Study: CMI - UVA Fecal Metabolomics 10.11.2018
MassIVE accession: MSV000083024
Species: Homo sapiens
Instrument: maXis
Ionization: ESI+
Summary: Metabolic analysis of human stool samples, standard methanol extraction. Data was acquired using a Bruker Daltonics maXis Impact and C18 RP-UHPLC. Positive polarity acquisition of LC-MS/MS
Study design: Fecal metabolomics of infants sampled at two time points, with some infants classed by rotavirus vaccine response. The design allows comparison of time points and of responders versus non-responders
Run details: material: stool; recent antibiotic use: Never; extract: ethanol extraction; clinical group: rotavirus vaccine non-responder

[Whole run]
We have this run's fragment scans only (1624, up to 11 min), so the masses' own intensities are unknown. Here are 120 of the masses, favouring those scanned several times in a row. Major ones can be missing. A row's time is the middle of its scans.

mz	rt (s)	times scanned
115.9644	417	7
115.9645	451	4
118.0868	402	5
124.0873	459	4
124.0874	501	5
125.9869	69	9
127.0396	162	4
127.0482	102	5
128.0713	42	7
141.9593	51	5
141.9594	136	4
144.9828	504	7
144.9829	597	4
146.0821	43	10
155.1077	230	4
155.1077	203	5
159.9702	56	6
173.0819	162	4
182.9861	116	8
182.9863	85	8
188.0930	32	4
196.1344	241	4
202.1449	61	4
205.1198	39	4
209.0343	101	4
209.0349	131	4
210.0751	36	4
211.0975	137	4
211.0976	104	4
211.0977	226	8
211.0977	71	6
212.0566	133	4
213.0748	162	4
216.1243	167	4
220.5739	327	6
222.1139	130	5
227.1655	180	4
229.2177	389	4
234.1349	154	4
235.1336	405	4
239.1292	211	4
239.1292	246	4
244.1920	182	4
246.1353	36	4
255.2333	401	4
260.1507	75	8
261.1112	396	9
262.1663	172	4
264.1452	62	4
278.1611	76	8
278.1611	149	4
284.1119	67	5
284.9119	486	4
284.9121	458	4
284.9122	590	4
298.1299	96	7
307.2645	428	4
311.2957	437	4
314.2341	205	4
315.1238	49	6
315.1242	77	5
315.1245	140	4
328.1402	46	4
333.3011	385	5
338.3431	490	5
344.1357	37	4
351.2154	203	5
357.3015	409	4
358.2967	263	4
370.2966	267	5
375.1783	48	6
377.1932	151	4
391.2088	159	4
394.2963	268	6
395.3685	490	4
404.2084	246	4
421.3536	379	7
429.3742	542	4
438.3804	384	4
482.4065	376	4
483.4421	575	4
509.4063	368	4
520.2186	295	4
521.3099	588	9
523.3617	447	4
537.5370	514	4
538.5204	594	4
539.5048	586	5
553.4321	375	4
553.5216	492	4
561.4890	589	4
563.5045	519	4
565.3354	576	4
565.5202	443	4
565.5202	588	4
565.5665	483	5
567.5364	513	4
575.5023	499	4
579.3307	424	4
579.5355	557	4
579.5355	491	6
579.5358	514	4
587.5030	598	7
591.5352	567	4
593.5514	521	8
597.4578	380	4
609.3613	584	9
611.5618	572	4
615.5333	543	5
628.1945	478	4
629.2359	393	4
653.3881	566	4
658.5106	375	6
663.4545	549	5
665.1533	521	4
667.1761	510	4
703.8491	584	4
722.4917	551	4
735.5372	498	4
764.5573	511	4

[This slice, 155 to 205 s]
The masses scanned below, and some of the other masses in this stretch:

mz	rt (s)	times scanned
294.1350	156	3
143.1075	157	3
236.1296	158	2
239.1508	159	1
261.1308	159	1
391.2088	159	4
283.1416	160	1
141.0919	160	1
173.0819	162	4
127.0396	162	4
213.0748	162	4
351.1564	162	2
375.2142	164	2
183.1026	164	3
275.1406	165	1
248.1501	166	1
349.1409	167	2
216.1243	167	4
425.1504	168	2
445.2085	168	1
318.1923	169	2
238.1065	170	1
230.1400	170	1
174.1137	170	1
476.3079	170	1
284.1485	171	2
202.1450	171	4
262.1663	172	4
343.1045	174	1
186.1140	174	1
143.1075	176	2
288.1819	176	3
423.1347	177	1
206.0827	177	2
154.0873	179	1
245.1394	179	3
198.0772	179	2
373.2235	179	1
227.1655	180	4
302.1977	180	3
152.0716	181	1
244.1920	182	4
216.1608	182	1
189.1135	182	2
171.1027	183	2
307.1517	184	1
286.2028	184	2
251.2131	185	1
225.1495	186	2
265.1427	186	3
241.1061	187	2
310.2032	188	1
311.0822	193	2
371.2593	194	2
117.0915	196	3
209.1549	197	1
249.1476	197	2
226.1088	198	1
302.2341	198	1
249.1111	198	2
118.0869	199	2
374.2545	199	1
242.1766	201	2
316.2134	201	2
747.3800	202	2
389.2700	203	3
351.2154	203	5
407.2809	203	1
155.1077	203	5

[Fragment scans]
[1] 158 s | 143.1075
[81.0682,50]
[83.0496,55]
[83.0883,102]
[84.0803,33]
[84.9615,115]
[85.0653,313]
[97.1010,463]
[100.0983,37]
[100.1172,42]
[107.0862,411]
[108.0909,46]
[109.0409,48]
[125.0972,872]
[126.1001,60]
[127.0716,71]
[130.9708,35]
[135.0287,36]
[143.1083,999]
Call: Composition C8H15O2+; not identified further. This scan alone may not settle the call.
Assigned peaks:
  83.0496 C5H7O+ loss of C3H8O
  85.0653 C5H9O+ loss of C3H6O
  97.1010 C7H13+ loss of CH2O2
  107.0862 C8H11+ loss of 2 H2O
  125.0972 C8H13O+ loss of H2O
  143.1083 C8H15O2+ precursor

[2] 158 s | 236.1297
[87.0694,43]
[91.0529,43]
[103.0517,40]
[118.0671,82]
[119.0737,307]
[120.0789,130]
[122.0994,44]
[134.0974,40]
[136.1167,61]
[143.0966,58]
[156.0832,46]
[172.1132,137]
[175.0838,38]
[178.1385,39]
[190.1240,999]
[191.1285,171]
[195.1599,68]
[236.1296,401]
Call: Ion C13H18NO3+, likely [M+H]+ of C13H17NO3; structure open. This scan alone may not settle the call.
Assigned peaks:
  119.0737 C8H9N+•
  172.1132 C12H14N+ loss of CH2O2 + H2O
  190.1240 C12H16NO+ loss of CH2O2
  236.1296 C13H18NO3+ precursor

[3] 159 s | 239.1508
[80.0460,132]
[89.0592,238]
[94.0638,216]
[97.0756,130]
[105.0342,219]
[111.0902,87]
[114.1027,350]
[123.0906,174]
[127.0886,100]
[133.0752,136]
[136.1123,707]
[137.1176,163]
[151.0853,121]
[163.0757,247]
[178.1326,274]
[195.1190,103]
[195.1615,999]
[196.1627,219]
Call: Composition C11H19N4O2+; not identified further. This scan alone may not settle the call.
Assigned peaks:
  97.0756 C5H9N2+
  105.0342 C7H5O+
  114.1027 C5H12N3+
  136.1123 C9H14N+
  195.1615 C10H19N4+ loss of CO2

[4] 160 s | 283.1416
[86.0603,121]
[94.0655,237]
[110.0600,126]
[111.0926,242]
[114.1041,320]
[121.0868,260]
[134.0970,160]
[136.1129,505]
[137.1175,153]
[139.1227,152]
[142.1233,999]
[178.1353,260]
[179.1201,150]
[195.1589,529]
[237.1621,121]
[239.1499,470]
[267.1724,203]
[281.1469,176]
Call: Mass differences fit C2H8NO4P to 142.1233. Low-mass fragments fit 142.1233 C8H16NO+, 136.1129 C9H14N+, 134.0970 C9H12N+, 121.0868 C5H13O3+, 111.0926 C6H11N2+, 94.0655 C6H8N+, 86.0603 C4H8NO+.

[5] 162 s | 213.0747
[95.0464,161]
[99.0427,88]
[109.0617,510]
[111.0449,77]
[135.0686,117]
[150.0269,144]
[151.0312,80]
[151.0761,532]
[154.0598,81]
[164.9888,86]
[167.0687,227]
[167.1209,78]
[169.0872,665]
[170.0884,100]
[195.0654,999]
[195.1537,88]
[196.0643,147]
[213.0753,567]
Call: Mass differences fit H2O to 195.0654, CH2O2 to 167.0687. Low-mass fragments fit 111.0449 C6H7O2+.

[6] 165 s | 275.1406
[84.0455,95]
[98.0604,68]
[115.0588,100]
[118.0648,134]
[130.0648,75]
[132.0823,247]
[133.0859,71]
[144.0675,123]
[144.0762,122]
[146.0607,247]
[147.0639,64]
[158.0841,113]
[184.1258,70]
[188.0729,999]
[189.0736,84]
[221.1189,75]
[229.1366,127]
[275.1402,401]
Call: Tentative composition C15H19N2O3+. This scan alone may not settle the call.

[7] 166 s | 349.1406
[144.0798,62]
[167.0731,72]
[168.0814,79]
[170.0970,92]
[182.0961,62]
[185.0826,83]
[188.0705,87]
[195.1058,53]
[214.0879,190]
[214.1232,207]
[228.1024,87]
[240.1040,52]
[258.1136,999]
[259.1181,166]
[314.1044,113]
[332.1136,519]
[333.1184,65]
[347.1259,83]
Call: Reads as calcium adduct ion (CaC13H27NO7+).

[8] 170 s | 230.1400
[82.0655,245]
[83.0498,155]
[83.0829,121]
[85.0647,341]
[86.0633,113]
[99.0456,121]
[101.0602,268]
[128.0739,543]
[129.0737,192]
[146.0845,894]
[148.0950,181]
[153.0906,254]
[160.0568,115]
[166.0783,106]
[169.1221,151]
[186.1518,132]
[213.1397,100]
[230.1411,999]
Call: Composition C11H20NO4+; not identified further.

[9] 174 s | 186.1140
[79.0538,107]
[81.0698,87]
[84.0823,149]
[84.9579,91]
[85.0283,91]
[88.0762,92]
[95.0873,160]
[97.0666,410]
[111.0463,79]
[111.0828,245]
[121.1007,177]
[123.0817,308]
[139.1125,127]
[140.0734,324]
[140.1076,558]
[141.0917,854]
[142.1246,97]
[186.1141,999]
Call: Tentative composition C9H16NO3+.
Assigned peaks:
  79.0538 C6H7+
  81.0698 C6H9+
  85.0283 C4H5O2+
  88.0762 C4H10NO+ loss of C5H6O2
  123.0817 C8H11O+ loss of CH5NO2
  140.1076 C8H14NO+ loss of CH2O2
  141.0917 C8H13O2+ loss of CH3NO
  186.1141 C9H16NO3+ precursor

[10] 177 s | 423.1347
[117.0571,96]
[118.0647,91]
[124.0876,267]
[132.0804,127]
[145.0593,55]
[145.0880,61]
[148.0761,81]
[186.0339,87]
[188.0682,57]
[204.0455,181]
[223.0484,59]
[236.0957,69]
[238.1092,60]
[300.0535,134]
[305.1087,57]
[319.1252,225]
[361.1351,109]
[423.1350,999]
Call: Ion C18H23N4O6S+, likely [M+H]+ of C18H22N4O6S; structure open. Likely class: Benzene and substituted derivatives.
Assigned peaks:
  117.0571 C8H7N+•
  124.0876 C6H10N3+
  148.0761 C9H10NO+
  188.0682 C6H10N3O4+
  236.0957 C9H18NO4S+
  238.1092 C12H16NO4+
  305.1087 C14H17N4O2S+
  361.1351 C17H21N4O3S+ loss of CH2O3
  423.1350 C18H23N4O6S+ precursor

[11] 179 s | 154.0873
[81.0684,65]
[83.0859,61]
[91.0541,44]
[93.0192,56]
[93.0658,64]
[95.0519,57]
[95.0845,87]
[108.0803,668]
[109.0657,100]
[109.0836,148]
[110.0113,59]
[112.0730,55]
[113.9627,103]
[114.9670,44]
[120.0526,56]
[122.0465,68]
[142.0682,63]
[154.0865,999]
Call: Composition C8H12NO2+; not identified further.

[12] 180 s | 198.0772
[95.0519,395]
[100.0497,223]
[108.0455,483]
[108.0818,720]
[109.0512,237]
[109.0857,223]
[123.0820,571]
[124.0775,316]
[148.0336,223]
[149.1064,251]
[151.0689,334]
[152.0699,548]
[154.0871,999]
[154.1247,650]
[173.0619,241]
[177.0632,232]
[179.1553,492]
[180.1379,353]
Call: Composition C9H12NO4+; not identified further. Much of the strong signal is not assigned to this ion.

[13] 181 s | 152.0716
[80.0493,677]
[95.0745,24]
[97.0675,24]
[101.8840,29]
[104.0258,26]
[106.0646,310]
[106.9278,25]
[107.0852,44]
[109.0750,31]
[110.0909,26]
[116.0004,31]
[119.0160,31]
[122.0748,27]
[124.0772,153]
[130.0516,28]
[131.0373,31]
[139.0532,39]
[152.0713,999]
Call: Tentative composition C8H10NO2+. Possibly formed in the source.
Assigned peaks:
  80.0493 C5H6N+ loss of C3H4O2
  124.0772 C7H10NO+ loss of CO
  152.0713 C8H10NO2+ precursor

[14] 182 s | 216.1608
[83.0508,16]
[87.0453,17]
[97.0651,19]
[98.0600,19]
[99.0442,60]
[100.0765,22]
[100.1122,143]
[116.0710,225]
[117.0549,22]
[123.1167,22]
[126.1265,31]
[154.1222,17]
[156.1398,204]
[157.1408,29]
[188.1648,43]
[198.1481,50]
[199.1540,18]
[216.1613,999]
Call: Composition C11H22NO3+; not identified further.
Assigned peaks:
  87.0453 C4H7O2+
  97.0651 C6H9O+
  98.0600 C5H8NO+
  99.0442 C5H7O2+
  100.0765 C5H10NO+
  100.1122 C6H14N+
  116.0710 C5H10NO2+
  117.0549 C5H9O3+ loss of C6H13N
  123.1167 C9H15+ loss of C2H7NO3
  156.1398 C9H18NO+ loss of C2H4O2
  188.1648 C10H22NO2+ loss of CO
  216.1613 C11H22NO3+ precursor

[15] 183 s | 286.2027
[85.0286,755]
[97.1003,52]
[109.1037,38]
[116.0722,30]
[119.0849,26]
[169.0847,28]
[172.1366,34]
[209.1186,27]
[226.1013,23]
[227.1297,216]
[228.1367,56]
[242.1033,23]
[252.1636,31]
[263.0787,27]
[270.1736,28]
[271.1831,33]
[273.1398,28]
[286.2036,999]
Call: [M+H]+ of CAR 8:1, C15H27NO4 (rule-based lipid annotation). Double-bond position and branching are not determined.
Assigned peaks:
  85.0286 C4H5O2+
  227.1297 C12H19O4+ loss of C3H9N
  286.2036 C15H28NO4+ precursor

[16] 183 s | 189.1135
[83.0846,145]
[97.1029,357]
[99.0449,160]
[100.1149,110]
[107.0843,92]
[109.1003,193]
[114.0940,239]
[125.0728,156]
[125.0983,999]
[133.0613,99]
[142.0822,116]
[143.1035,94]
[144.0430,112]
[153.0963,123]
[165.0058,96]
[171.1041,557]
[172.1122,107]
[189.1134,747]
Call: Composition C9H17O4+; not identified further.

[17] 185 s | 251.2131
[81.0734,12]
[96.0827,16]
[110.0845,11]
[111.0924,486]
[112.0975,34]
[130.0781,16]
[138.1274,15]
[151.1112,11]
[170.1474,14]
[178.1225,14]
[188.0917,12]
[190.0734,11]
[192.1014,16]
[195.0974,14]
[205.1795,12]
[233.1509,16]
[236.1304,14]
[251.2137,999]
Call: Tentative composition C15H27N2O+.
Assigned peaks:
  111.0924 C6H11N2+
  251.2137 C15H27N2O+ precursor

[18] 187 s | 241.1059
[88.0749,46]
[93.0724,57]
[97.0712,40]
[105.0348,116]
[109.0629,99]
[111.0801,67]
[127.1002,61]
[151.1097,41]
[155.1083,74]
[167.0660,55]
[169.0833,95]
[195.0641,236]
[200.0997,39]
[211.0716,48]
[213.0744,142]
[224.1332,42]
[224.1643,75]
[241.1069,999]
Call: Mass differences fit C2H4 to 213.0744, C2H6O to 195.0641, C5H8O4 to 109.0629.

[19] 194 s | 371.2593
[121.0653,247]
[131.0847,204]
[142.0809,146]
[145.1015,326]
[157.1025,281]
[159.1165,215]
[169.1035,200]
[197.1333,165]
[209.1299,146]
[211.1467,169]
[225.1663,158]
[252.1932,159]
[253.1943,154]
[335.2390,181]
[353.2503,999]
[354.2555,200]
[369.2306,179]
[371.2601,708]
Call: Composition C24H35O3+; not identified further.
Assigned peaks:
  121.0653 C8H9O+
  145.1015 C11H13+
  157.1025 C12H13+
  197.1333 C15H17+
  335.2390 C24H31O+ loss of 2 H2O
  353.2503 C24H33O2+ loss of H2O
  371.2601 C24H35O3+ precursor

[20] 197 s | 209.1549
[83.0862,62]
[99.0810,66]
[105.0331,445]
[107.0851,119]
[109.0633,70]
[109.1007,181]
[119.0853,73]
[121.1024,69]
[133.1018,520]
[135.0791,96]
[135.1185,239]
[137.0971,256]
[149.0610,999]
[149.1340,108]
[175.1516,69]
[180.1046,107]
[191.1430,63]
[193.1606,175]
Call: Composition C13H21O2+; not identified further. This scan alone may not settle the call.
Assigned peaks:
  83.0862 C6H11+
  99.0810 C6H11O+
  105.0331 C7H5O+
  107.0851 C8H11+
  109.1007 C8H13+
  119.0853 C9H11+ loss of C4H10O2
  121.1024 C9H13+ loss of C4H8O2
  133.1018 C10H13+ loss of C3H8O2
  135.1185 C10H15+ loss of C3H6O2
  137.0971 C9H13O+ loss of C4H8O
  149.1340 C11H17+ loss of C2H4O2
  191.1430 C13H19O+ loss of H2O
Structure candidates for C13H20O2 [M+H]+, most likely first:
  CC(=O)C=CC12OC1(C)CCCC2(C)C, p=0.19
  CC1=CC(=O)CC(C)(C)C1C=CC(C)O, p=0.04
  Nectriatone C, CC(=O)C=CC1(C)C(C)CCC(=O)C1C, p=0.03
  other, p=0.74

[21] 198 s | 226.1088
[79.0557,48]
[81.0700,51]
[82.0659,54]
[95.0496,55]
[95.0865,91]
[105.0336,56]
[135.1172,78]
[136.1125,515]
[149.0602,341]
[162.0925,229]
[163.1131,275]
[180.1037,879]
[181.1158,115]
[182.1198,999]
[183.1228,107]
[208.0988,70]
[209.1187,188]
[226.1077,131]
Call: Ion C11H16NO4+, likely [M+H]+ of C11H15NO4; structure open.
Assigned peaks:
  81.0700 C6H9+
  82.0659 C5H8N+
  95.0496 C6H7O+
  95.0865 C7H11+
  105.0336 C7H5O+
  135.1172 C10H15+ loss of CHNO4
  136.1125 C9H14N+ loss of C2H2O4
  149.0602 C9H9O2+ loss of C2H7NO2
  162.0925 C10H12NO+ loss of CH2O2 + H2O
  180.1037 C10H14NO2+ loss of CH2O2
  208.0988 C11H14NO3+ loss of H2O
  226.1077 C11H16NO4+ precursor

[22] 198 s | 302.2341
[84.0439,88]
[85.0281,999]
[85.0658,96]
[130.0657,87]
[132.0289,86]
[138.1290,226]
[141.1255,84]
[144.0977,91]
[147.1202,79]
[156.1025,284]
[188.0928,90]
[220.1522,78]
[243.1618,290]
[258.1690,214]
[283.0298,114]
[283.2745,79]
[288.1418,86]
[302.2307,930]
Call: Low-mass fragments fit 138.1290 C9H16N+, 85.0658 C5H9O+, 85.0281 C4H5O2+. Ranked ion formulas (unconfirmed): C16H32NO4+, score 0.46.

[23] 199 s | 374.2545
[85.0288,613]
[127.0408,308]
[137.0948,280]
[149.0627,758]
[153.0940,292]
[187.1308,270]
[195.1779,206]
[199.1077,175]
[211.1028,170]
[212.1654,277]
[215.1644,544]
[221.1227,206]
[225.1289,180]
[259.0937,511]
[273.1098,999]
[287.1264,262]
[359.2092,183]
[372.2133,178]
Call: Low-mass fragments fit 85.0288 C4H5O2+.

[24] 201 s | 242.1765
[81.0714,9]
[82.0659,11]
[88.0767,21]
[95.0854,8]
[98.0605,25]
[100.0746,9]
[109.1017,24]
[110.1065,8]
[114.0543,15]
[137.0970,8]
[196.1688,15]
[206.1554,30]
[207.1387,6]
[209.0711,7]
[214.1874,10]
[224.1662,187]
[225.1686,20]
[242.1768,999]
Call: Ion C13H24NO3+, likely [M+H]+ of C13H23NO3; structure open.
Assigned peaks:
  82.0659 C5H8N+
  88.0767 C4H10NO+
  95.0854 C7H11+
  98.0605 C5H8NO+
  109.1017 C8H13+
  137.0970 C9H13O+
  206.1554 C13H20NO+ loss of 2 H2O
  224.1662 C13H22NO2+ loss of H2O
  242.1768 C13H24NO3+ precursor

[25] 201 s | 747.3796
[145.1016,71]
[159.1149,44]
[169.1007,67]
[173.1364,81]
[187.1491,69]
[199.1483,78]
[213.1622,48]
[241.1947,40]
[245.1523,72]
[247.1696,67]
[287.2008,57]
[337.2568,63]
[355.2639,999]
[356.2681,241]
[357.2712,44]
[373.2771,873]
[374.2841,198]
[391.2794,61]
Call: Ion C36H59O16+, likely [M+H]+ of C36H58O16; structure open. Likely class: Steroids and steroid derivatives.
Assigned peaks:
  145.1016 C11H13+
  187.1491 C14H19+
  199.1483 C15H19+
  247.1696 C16H23O2+
  287.2008 C19H27O2+
  355.2639 C24H35O2+
  373.2771 C24H37O3+
  374.2841 C24H38O3+•
Structure candidates for C36H58O16 [M+H]+, most likely first:
  CC(CCC(=O)O)C1CCC2C3C(O)CC4CC(OC5OC(C(=O)O)C(OC6OC(CO)C(O)C(O)C6O)C(O)C5O)CCC4(C)C3CC(O)C12C (in silico), p=0.09
  CC(CCC(=O)O)C1CCC2C3C(O)CC4CC(OC5OC(C(=O)O)C(O)C(OC6OC(CO)C(O)C(O)C6O)C5O)CCC4(C)C3CC(O)C12C (in silico), p=0.07
  other, p=0.84

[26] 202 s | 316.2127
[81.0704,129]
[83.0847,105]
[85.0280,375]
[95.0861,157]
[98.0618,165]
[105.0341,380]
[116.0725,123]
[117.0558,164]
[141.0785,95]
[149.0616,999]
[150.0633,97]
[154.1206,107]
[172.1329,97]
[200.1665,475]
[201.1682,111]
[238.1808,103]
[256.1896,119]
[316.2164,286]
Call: Tentative composition C16H30NO5+.
Assigned peaks:
  81.0704 C6H9+
  85.0280 C4H5O2+
  95.0861 C7H11+
  105.0341 C7H5O+
  117.0558 C5H9O3+
  200.1665 C11H22NO2+
  238.1808 C14H24NO2+ loss of C2H6O3
  316.2164 C16H30NO5+ precursor
Structure candidates for C16H26O5 [M+NH4]+, most likely first:
  CCCCCC(=O)CCC1C(O)CC(=O)C1CCC(=O)O, p=0.14
  13,14-dihydro-15-keto-tetranor Prostaglandin D2, CCCCCC(=O)CCC1C(=O)CC(O)C1CCC(=O)O, p=0.04
  other, p=0.82

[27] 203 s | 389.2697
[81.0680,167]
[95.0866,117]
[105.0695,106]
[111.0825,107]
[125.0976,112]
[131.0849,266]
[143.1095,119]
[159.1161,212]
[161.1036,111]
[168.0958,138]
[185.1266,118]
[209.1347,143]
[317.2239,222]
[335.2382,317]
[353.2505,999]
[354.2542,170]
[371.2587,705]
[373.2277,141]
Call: Composition C24H37O4+; not identified further. Likely class: Steroids and steroid derivatives.
Assigned peaks:
  95.0866 C7H11+
  105.0695 C8H9+
  125.0976 C8H13O+
  335.2382 C24H31O+ loss of 3 H2O
  353.2505 C24H33O2+ loss of 2 H2O
  371.2587 C24H35O3+ loss of H2O
Structure candidates, most likely first:
  3,12-Diketocholanic acid, CC(CCC(=O)O)C1CCC2C3CCC4CC(=O)CCC4(C)C3CC(=O)C12C as [M+H]+, p=0.07
  7-Ketodeoxycholic acid, CC(CCC(=O)O)C1CCC2C3C(=O)CC4CC(O)CCC4(C)C3CC(O)C12C as [M+H-H2O]+, p=0.06
  3beta-Hydroxy-11-oxo-5beta-chol-8-en-24-oic Acid, CC(CCC(=O)O)C1CCC2C3=C(C(=O)CC21C)C1(C)CCC(O)CC1CC3 as [M+H]+, p=0.05
  CC(CCC(=O)O)C1CCC2C3C(O)C(O)C4CC(O)CCC4(C)C3CC(O)C12C as [M+H-2H2O]+, p=0.04
  other, p=0.78

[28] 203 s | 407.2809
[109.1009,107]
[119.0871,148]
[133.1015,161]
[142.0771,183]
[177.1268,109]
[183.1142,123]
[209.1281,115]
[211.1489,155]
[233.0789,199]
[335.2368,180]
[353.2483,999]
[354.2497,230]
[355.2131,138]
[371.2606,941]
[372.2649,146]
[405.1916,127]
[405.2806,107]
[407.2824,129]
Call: Composition C24H39O5+; not identified further.
Assigned peaks:
  109.1009 C8H13+
  119.0871 C9H11+
  133.1015 C10H13+
  211.1489 C16H19+
  353.2483 C24H33O2+ loss of 3 H2O
  371.2606 C24H35O3+ loss of 2 H2O
  407.2824 C24H39O5+ precursor

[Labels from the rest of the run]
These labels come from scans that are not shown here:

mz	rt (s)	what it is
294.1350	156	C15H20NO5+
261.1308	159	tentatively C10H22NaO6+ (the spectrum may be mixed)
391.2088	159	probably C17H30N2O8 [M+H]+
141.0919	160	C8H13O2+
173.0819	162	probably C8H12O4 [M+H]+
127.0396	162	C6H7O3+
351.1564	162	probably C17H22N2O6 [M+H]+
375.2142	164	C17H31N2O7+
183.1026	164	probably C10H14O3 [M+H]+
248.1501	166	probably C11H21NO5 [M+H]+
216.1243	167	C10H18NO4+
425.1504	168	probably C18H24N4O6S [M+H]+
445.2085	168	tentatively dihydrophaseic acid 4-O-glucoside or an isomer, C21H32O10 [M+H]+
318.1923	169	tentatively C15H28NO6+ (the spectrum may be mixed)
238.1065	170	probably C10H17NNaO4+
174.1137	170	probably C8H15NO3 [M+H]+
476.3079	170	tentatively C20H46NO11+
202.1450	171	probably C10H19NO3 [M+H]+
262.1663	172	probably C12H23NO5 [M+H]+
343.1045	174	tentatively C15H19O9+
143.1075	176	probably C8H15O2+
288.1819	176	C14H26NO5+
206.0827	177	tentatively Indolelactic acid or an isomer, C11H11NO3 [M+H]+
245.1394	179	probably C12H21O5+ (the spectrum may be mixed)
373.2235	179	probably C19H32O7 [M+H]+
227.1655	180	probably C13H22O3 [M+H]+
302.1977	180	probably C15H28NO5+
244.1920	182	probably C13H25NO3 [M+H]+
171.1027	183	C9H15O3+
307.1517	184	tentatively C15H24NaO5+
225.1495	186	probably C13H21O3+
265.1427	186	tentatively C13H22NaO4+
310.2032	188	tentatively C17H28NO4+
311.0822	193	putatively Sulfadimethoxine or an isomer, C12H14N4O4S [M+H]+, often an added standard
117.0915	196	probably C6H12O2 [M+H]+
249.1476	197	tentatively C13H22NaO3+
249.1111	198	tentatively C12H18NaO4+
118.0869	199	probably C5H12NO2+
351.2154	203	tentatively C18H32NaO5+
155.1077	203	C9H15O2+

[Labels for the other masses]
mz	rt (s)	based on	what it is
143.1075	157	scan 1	probably C8H15O2+
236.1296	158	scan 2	probably C13H17NO3 [M+H]+
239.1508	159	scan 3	probably C11H19N4O2+
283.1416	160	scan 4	unknown
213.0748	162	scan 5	unknown
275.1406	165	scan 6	tentatively C15H19N2O3+
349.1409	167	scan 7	probably a calcium adduct ion
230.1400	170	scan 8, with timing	probably [M+H-H2O]+ of the molecule that gives 248.1501 (C11H21NO5)
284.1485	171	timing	probably [M+Na]+ of the molecule that gives 262.1663 (C12H23NO5)
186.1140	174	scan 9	tentatively C9H16NO3+
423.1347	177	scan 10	probably C18H22N4O6S [M+H]+
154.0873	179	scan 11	probably C8H12NO2+
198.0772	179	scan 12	probably C9H12NO4+ (the spectrum may be mixed)
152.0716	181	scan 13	tentatively C8H10NO2+
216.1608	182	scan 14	C11H22NO3+
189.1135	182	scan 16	probably C9H17O4+
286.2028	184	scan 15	CAR 8:1, C15H27NO4 [M+H]+
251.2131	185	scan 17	tentatively C15H27N2O+
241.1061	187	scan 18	unknown
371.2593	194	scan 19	C24H35O3+
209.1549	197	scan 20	probably C13H21O2+
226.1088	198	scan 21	probably C11H15NO4 [M+H]+
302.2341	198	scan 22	unknown
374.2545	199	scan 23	unknown
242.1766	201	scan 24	probably C13H23NO3 [M+H]+
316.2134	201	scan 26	tentatively C16H30NO5+
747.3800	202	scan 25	probably C36H58O16 [M+H]+
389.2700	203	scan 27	C24H37O4+
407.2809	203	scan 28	C24H39O5+

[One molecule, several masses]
- At 166 s, 2 masses probably come from one molecule, C11H21NO5: 248.1501 [M+H]+ and 230.1400 [M+H-H2O]+.
- At 172 s, 2 masses probably come from one molecule, C12H23NO5: 262.1663 [M+H]+ and 284.1485 [M+Na]+.